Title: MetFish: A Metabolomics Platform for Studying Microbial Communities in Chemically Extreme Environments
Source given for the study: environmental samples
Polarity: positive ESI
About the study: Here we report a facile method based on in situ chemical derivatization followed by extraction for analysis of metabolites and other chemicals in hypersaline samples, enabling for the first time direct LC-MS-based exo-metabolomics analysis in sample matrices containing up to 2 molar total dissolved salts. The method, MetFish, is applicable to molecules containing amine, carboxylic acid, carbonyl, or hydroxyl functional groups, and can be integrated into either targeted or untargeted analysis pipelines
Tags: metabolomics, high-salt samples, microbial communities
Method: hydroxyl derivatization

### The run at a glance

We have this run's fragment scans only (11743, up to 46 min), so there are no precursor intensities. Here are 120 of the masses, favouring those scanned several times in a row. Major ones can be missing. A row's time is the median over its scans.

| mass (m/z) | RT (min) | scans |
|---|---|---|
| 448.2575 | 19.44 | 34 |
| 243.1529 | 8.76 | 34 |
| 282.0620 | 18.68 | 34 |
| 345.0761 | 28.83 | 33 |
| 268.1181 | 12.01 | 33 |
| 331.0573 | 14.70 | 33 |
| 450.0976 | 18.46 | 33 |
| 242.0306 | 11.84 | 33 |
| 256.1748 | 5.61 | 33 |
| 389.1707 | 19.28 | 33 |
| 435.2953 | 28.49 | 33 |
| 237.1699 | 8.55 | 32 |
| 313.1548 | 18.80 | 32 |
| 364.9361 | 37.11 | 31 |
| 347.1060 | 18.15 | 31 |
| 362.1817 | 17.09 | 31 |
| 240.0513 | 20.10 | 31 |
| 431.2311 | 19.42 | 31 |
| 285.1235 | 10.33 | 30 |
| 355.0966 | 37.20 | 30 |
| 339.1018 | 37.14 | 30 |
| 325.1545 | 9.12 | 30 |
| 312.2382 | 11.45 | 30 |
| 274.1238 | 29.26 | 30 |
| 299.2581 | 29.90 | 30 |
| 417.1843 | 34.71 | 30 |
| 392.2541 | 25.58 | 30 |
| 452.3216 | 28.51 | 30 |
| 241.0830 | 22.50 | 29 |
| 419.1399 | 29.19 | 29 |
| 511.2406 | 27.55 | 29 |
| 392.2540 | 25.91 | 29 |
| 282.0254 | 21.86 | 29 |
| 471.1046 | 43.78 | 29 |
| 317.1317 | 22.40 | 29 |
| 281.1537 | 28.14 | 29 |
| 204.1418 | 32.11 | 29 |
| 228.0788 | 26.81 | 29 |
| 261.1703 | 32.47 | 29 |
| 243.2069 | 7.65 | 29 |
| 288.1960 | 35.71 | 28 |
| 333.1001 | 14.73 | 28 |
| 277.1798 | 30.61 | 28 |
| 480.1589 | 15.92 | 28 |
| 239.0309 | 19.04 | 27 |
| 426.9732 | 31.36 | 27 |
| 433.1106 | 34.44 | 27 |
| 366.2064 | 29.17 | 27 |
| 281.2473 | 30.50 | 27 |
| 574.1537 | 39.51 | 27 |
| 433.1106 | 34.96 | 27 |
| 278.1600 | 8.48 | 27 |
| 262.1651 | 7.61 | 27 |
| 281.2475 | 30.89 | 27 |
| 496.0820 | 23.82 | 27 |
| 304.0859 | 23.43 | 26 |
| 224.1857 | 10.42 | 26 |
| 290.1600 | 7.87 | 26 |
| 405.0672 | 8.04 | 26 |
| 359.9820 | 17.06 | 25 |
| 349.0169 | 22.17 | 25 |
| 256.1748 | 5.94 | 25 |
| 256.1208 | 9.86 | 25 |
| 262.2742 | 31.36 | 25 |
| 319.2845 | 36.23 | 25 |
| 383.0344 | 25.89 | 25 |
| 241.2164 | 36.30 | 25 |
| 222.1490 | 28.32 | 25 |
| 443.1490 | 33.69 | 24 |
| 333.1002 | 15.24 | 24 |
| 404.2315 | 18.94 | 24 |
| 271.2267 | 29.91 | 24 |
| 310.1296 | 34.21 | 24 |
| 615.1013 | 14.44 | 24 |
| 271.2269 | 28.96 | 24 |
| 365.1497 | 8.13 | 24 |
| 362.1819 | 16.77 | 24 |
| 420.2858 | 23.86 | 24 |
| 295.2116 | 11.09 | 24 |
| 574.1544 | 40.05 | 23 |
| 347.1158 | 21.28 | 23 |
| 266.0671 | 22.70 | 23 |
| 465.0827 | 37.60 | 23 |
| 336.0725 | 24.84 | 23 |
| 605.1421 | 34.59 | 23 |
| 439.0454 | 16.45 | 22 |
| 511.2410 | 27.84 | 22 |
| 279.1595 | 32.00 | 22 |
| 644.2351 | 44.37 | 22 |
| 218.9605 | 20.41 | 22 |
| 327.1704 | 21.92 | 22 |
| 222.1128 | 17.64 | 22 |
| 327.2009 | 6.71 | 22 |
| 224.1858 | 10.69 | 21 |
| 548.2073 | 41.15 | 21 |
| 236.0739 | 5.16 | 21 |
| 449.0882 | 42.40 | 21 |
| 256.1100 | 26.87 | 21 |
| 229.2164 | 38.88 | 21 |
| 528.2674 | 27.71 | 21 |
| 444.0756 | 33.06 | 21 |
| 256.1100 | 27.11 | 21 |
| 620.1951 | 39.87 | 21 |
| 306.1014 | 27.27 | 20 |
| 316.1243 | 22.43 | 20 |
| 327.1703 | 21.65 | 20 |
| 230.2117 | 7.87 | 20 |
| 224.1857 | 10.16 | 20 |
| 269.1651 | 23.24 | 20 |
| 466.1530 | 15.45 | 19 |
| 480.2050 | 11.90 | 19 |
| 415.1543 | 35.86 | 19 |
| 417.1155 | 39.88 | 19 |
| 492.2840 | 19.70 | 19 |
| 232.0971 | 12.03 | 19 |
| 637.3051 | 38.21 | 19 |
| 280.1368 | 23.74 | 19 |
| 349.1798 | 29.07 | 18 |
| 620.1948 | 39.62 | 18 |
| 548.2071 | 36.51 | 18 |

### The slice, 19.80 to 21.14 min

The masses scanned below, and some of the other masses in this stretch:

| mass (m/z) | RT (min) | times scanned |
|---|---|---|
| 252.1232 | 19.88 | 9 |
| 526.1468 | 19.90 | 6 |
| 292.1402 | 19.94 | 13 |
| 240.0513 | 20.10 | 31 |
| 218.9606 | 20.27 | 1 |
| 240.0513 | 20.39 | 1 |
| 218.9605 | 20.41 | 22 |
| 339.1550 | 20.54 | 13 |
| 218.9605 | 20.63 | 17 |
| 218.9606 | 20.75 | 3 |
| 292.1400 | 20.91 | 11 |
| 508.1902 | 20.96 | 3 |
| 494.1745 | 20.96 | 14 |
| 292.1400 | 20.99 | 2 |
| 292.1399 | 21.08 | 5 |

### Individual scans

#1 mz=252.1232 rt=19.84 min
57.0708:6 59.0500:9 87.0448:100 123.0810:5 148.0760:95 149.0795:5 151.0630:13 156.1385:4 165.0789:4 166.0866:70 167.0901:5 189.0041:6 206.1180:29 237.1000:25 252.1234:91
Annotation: C13H18NO4+; most likely C13H17NO4 as [M+H]+. No structure assigned. Class: Benzene and substituted derivatives.
Peak formulas, by exact mass: m/z 252.1234 C13H18NO4+ precursor; m/z 237.1000 C12H15NO4+•; m/z 206.1180 C12H16NO2+ loss of CH2O2; m/z 166.0866 C9H12NO2+ loss of C4H6O2; m/z 151.0630 C8H9NO2+•; m/z 148.0760 C9H10NO+; m/z 123.0810 C8H11O+; m/z 87.0448 C4H7O2+; m/z 59.0500 C3H7O+; m/z 57.0708 C4H9+

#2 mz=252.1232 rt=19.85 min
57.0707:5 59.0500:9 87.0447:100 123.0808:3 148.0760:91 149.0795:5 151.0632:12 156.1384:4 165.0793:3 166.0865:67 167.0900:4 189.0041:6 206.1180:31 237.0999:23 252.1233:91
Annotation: C13H18NO4+; most likely C13H17NO4 as [M+H]+. No structure assigned. Class: Benzene and substituted derivatives.
Peak formulas, by exact mass: m/z 252.1233 C13H18NO4+ precursor; m/z 237.0999 C12H15NO4+•; m/z 206.1180 C12H16NO2+ loss of CH2O2; m/z 166.0865 C9H12NO2+ loss of C4H6O2; m/z 151.0632 C8H9NO2+•; m/z 148.0760 C9H10NO+; m/z 87.0447 C4H7O2+; m/z 59.0500 C3H7O+; m/z 57.0707 C4H9+

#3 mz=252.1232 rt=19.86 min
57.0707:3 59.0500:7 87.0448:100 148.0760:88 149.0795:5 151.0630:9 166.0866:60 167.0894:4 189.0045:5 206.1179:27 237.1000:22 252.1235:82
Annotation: C13H18NO4+; most likely C13H17NO4 as [M+H]+. No structure assigned. Class: Benzene and substituted derivatives.
Peak formulas, by exact mass: m/z 252.1235 C13H18NO4+ precursor; m/z 237.1000 C12H15NO4+•; m/z 206.1179 C12H16NO2+ loss of CH2O2; m/z 166.0866 C9H12NO2+ loss of C4H6O2; m/z 148.0760 C9H10NO+; m/z 87.0448 C4H7O2+; m/z 59.0500 C3H7O+

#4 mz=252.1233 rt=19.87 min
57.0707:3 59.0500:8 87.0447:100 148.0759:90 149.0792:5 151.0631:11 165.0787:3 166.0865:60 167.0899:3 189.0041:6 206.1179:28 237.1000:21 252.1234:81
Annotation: C13H18NO4+; most likely C13H17NO4 as [M+H]+. No structure assigned. Class: Benzene and substituted derivatives.
Peak formulas, by exact mass: m/z 252.1234 C13H18NO4+ precursor; m/z 237.1000 C12H15NO4+•; m/z 206.1179 C12H16NO2+ loss of CH2O2; m/z 166.0865 C9H12NO2+ loss of C4H6O2; m/z 151.0631 C8H9NO2+•; m/z 148.0759 C9H10NO+; m/z 87.0447 C4H7O2+; m/z 59.0500 C3H7O+

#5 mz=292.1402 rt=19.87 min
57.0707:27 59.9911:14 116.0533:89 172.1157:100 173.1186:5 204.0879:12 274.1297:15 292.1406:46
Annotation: Ion formula C13H26NO2S2+; adduct and structure open.
Peak formulas, by exact mass: m/z 292.1406 C13H26NO2S2+ precursor; m/z 204.0879 C9H18NS2+ loss of C4H8O2; m/z 172.1157 C9H18NS+; m/z 116.0533 C5H10NS+; m/z 59.9911 CH2NS+; m/z 57.0707 C4H9+

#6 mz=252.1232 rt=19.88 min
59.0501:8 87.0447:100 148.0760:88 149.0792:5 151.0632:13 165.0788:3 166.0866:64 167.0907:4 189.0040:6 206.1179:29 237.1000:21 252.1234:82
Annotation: C13H18NO4+; most likely C13H17NO4 as [M+H]+. No structure assigned. Class: Benzene and substituted derivatives.
Peak formulas, by exact mass: m/z 252.1234 C13H18NO4+ precursor; m/z 237.1000 C12H15NO4+•; m/z 206.1179 C12H16NO2+ loss of CH2O2; m/z 166.0866 C9H12NO2+ loss of C4H6O2; m/z 151.0632 C8H9NO2+•; m/z 148.0760 C9H10NO+; m/z 87.0447 C4H7O2+; m/z 59.0501 C3H7O+

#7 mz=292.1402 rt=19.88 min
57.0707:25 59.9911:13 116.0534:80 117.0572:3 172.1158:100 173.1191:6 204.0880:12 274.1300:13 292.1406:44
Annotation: Ion formula C13H26NO2S2+; adduct and structure open.
Peak formulas, by exact mass: m/z 292.1406 C13H26NO2S2+ precursor; m/z 274.1300 C13H24NOS2+ loss of H2O; m/z 204.0880 C9H18NS2+ loss of C4H8O2; m/z 172.1158 C9H18NS+; m/z 116.0534 C5H10NS+; m/z 59.9911 CH2NS+; m/z 57.0707 C4H9+

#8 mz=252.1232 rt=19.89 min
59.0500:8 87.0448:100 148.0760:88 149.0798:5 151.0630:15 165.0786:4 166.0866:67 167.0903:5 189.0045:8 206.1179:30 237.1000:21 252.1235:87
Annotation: C13H18NO4+; most likely C13H17NO4 as [M+H]+. No structure assigned. Class: Benzene and substituted derivatives.
Peak formulas, by exact mass: m/z 252.1235 C13H18NO4+ precursor; m/z 237.1000 C12H15NO4+•; m/z 206.1179 C12H16NO2+ loss of CH2O2; m/z 166.0866 C9H12NO2+ loss of C4H6O2; m/z 151.0630 C8H9NO2+•; m/z 148.0760 C9H10NO+; m/z 87.0448 C4H7O2+; m/z 59.0500 C3H7O+

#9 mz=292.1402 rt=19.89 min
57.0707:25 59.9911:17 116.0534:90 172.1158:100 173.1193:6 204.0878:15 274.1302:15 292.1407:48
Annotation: Ion formula C13H26NO2S2+; adduct and structure open.
Peak formulas, by exact mass: m/z 292.1407 C13H26NO2S2+ precursor; m/z 274.1302 C13H24NOS2+ loss of H2O; m/z 204.0878 C9H18NS2+ loss of C4H8O2; m/z 172.1158 C9H18NS+; m/z 116.0534 C5H10NS+; m/z 59.9911 CH2NS+; m/z 57.0707 C4H9+

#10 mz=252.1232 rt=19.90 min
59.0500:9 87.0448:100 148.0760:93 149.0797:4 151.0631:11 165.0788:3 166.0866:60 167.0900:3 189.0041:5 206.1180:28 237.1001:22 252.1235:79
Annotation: C13H18NO4+; most likely C13H17NO4 as [M+H]+. No structure assigned. Class: Benzene and substituted derivatives.
Peak formulas, by exact mass: m/z 252.1235 C13H18NO4+ precursor; m/z 237.1001 C12H15NO4+•; m/z 206.1180 C12H16NO2+ loss of CH2O2; m/z 166.0866 C9H12NO2+ loss of C4H6O2; m/z 151.0631 C8H9NO2+•; m/z 148.0760 C9H10NO+; m/z 87.0448 C4H7O2+; m/z 59.0500 C3H7O+

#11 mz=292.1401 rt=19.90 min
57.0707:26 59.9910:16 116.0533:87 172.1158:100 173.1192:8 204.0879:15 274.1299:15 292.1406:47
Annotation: Ion formula C13H26NO2S2+; adduct and structure open.
Peak formulas, by exact mass: m/z 292.1406 C13H26NO2S2+ precursor; m/z 274.1299 C13H24NOS2+ loss of H2O; m/z 204.0879 C9H18NS2+ loss of C4H8O2; m/z 172.1158 C9H18NS+; m/z 116.0533 C5H10NS+; m/z 59.9910 CH2NS+; m/z 57.0707 C4H9+

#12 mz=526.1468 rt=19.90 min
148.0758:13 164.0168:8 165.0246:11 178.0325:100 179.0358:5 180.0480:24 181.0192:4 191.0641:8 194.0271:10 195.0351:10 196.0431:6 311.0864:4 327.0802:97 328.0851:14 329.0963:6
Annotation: Formula C27H20FN7O2S ([M+H]+), rings plus double bonds: 21. No structure assigned.
Peak formulas, by exact mass: m/z 329.0963 C18H10FN6+; m/z 191.0641 C10H11N2S+

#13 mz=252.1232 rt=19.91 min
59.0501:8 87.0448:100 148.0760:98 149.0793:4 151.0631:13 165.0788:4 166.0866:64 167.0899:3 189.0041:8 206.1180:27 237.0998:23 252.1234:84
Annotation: C13H18NO4+; most likely C13H17NO4 as [M+H]+. No structure assigned. Class: Benzene and substituted derivatives.
Peak formulas, by exact mass: m/z 252.1234 C13H18NO4+ precursor; m/z 206.1180 C12H16NO2+ loss of CH2O2; m/z 166.0866 C9H12NO2+ loss of C4H6O2; m/z 151.0631 C8H9NO2+•; m/z 148.0760 C9H10NO+; m/z 87.0448 C4H7O2+; m/z 59.0501 C3H7O+

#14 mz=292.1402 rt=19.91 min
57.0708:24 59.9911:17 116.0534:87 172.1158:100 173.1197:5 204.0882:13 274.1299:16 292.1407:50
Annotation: Ion formula C13H26NO2S2+; adduct and structure open.
Peak formulas, by exact mass: m/z 292.1407 C13H26NO2S2+ precursor; m/z 274.1299 C13H24NOS2+ loss of H2O; m/z 204.0882 C9H18NS2+ loss of C4H8O2; m/z 172.1158 C9H18NS+; m/z 116.0534 C5H10NS+; m/z 59.9911 CH2NS+; m/z 57.0708 C4H9+

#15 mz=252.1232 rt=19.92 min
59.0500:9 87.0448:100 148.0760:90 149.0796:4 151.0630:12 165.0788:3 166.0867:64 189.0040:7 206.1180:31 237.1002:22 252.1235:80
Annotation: C13H18NO4+; most likely C13H17NO4 as [M+H]+. No structure assigned. Class: Benzene and substituted derivatives.
Peak formulas, by exact mass: m/z 252.1235 C13H18NO4+ precursor; m/z 237.1002 C12H15NO4+•; m/z 206.1180 C12H16NO2+ loss of CH2O2; m/z 166.0867 C9H12NO2+ loss of C4H6O2; m/z 151.0630 C8H9NO2+•; m/z 148.0760 C9H10NO+; m/z 87.0448 C4H7O2+; m/z 59.0500 C3H7O+

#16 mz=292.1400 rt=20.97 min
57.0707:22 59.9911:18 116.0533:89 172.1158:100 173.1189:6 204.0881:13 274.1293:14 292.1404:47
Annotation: Ion formula C13H26NO2S2+; adduct and structure open.
Peak formulas, by exact mass: m/z 292.1404 C13H26NO2S2+ precursor; m/z 204.0881 C9H18NS2+ loss of C4H8O2; m/z 172.1158 C9H18NS+; m/z 116.0533 C5H10NS+; m/z 59.9911 CH2NS+; m/z 57.0707 C4H9+

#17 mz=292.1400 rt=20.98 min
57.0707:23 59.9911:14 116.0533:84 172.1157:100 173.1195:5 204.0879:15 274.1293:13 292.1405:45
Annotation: Ion formula C13H26NO2S2+; adduct and structure open.
Peak formulas, by exact mass: m/z 292.1405 C13H26NO2S2+ precursor; m/z 204.0879 C9H18NS2+ loss of C4H8O2; m/z 172.1157 C9H18NS+; m/z 116.0533 C5H10NS+; m/z 59.9911 CH2NS+; m/z 57.0707 C4H9+

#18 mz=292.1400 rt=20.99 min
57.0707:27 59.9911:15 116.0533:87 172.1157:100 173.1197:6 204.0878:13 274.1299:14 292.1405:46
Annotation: Ion formula C13H26NO2S2+; adduct and structure open.
Peak formulas, by exact mass: m/z 292.1405 C13H26NO2S2+ precursor; m/z 274.1299 C13H24NOS2+ loss of H2O; m/z 204.0878 C9H18NS2+ loss of C4H8O2; m/z 172.1157 C9H18NS+; m/z 116.0533 C5H10NS+; m/z 59.9911 CH2NS+; m/z 57.0707 C4H9+

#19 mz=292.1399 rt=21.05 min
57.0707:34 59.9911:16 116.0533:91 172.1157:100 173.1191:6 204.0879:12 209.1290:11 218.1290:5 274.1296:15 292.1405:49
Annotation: Ion formula C13H26NO2S2+; adduct and structure open.
Peak formulas, by exact mass: m/z 292.1405 C13H26NO2S2+ precursor; m/z 204.0879 C9H18NS2+ loss of C4H8O2; m/z 172.1157 C9H18NS+; m/z 116.0533 C5H10NS+; m/z 59.9911 CH2NS+; m/z 57.0707 C4H9+

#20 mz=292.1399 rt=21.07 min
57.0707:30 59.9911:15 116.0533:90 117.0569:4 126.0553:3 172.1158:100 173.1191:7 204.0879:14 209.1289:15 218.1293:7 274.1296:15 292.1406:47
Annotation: Ion formula C13H26NO2S2+; adduct and structure open.
Peak formulas, by exact mass: m/z 292.1406 C13H26NO2S2+ precursor; m/z 204.0879 C9H18NS2+ loss of C4H8O2; m/z 172.1158 C9H18NS+; m/z 116.0533 C5H10NS+; m/z 59.9911 CH2NS+; m/z 57.0707 C4H9+

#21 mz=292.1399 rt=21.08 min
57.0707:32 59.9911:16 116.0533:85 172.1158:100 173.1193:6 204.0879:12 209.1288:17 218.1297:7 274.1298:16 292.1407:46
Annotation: Ion formula C13H26NO2S2+; adduct and structure open.
Peak formulas, by exact mass: m/z 292.1407 C13H26NO2S2+ precursor; m/z 204.0879 C9H18NS2+ loss of C4H8O2; m/z 172.1158 C9H18NS+; m/z 116.0533 C5H10NS+; m/z 59.9911 CH2NS+; m/z 57.0707 C4H9+

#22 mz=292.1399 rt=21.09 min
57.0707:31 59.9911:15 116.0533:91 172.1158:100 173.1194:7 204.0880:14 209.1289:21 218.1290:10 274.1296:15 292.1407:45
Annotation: Ion formula C13H26NO2S2+; adduct and structure open.
Peak formulas, by exact mass: m/z 292.1407 C13H26NO2S2+ precursor; m/z 204.0880 C9H18NS2+ loss of C4H8O2; m/z 172.1158 C9H18NS+; m/z 116.0533 C5H10NS+; m/z 59.9911 CH2NS+; m/z 57.0707 C4H9+

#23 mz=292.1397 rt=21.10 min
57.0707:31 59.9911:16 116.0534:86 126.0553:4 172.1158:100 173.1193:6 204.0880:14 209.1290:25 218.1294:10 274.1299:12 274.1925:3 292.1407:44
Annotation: Ion formula C13H26NO2S2+; adduct and structure open.
Peak formulas, by exact mass: m/z 292.1407 C13H26NO2S2+ precursor; m/z 274.1299 C13H24NOS2+ loss of H2O; m/z 204.0880 C9H18NS2+ loss of C4H8O2; m/z 172.1158 C9H18NS+; m/z 126.0553 C6H8NO2+; m/z 116.0534 C5H10NS+; m/z 59.9911 CH2NS+; m/z 57.0707 C4H9+

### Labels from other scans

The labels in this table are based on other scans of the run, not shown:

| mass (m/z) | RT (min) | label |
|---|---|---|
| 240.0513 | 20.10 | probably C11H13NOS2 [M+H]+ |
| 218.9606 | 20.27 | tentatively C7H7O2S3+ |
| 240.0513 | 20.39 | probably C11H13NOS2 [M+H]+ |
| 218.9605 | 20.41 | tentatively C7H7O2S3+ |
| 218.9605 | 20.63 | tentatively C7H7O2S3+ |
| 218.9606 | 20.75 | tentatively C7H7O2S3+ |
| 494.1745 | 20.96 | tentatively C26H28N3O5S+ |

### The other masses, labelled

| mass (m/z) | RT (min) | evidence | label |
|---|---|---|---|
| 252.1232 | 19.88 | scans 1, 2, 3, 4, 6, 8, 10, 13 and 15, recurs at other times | probably C13H17NO4 [M+H]+ (perhaps background, or a peak's tail) |
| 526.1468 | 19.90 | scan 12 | probably C27H20FN7O2S [M+H]+ |
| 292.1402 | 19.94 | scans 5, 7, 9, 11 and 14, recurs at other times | C13H26NO2S2+ (perhaps background, or a peak's tail) |
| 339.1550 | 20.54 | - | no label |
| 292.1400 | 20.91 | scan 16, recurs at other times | C13H26NO2S2+ (perhaps background, or a peak's tail) |
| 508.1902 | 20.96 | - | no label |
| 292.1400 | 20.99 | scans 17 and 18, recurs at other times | C13H26NO2S2+ (perhaps background, or a peak's tail) |
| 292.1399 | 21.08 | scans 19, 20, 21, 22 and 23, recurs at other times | C13H26NO2S2+ (perhaps background, or a peak's tail) |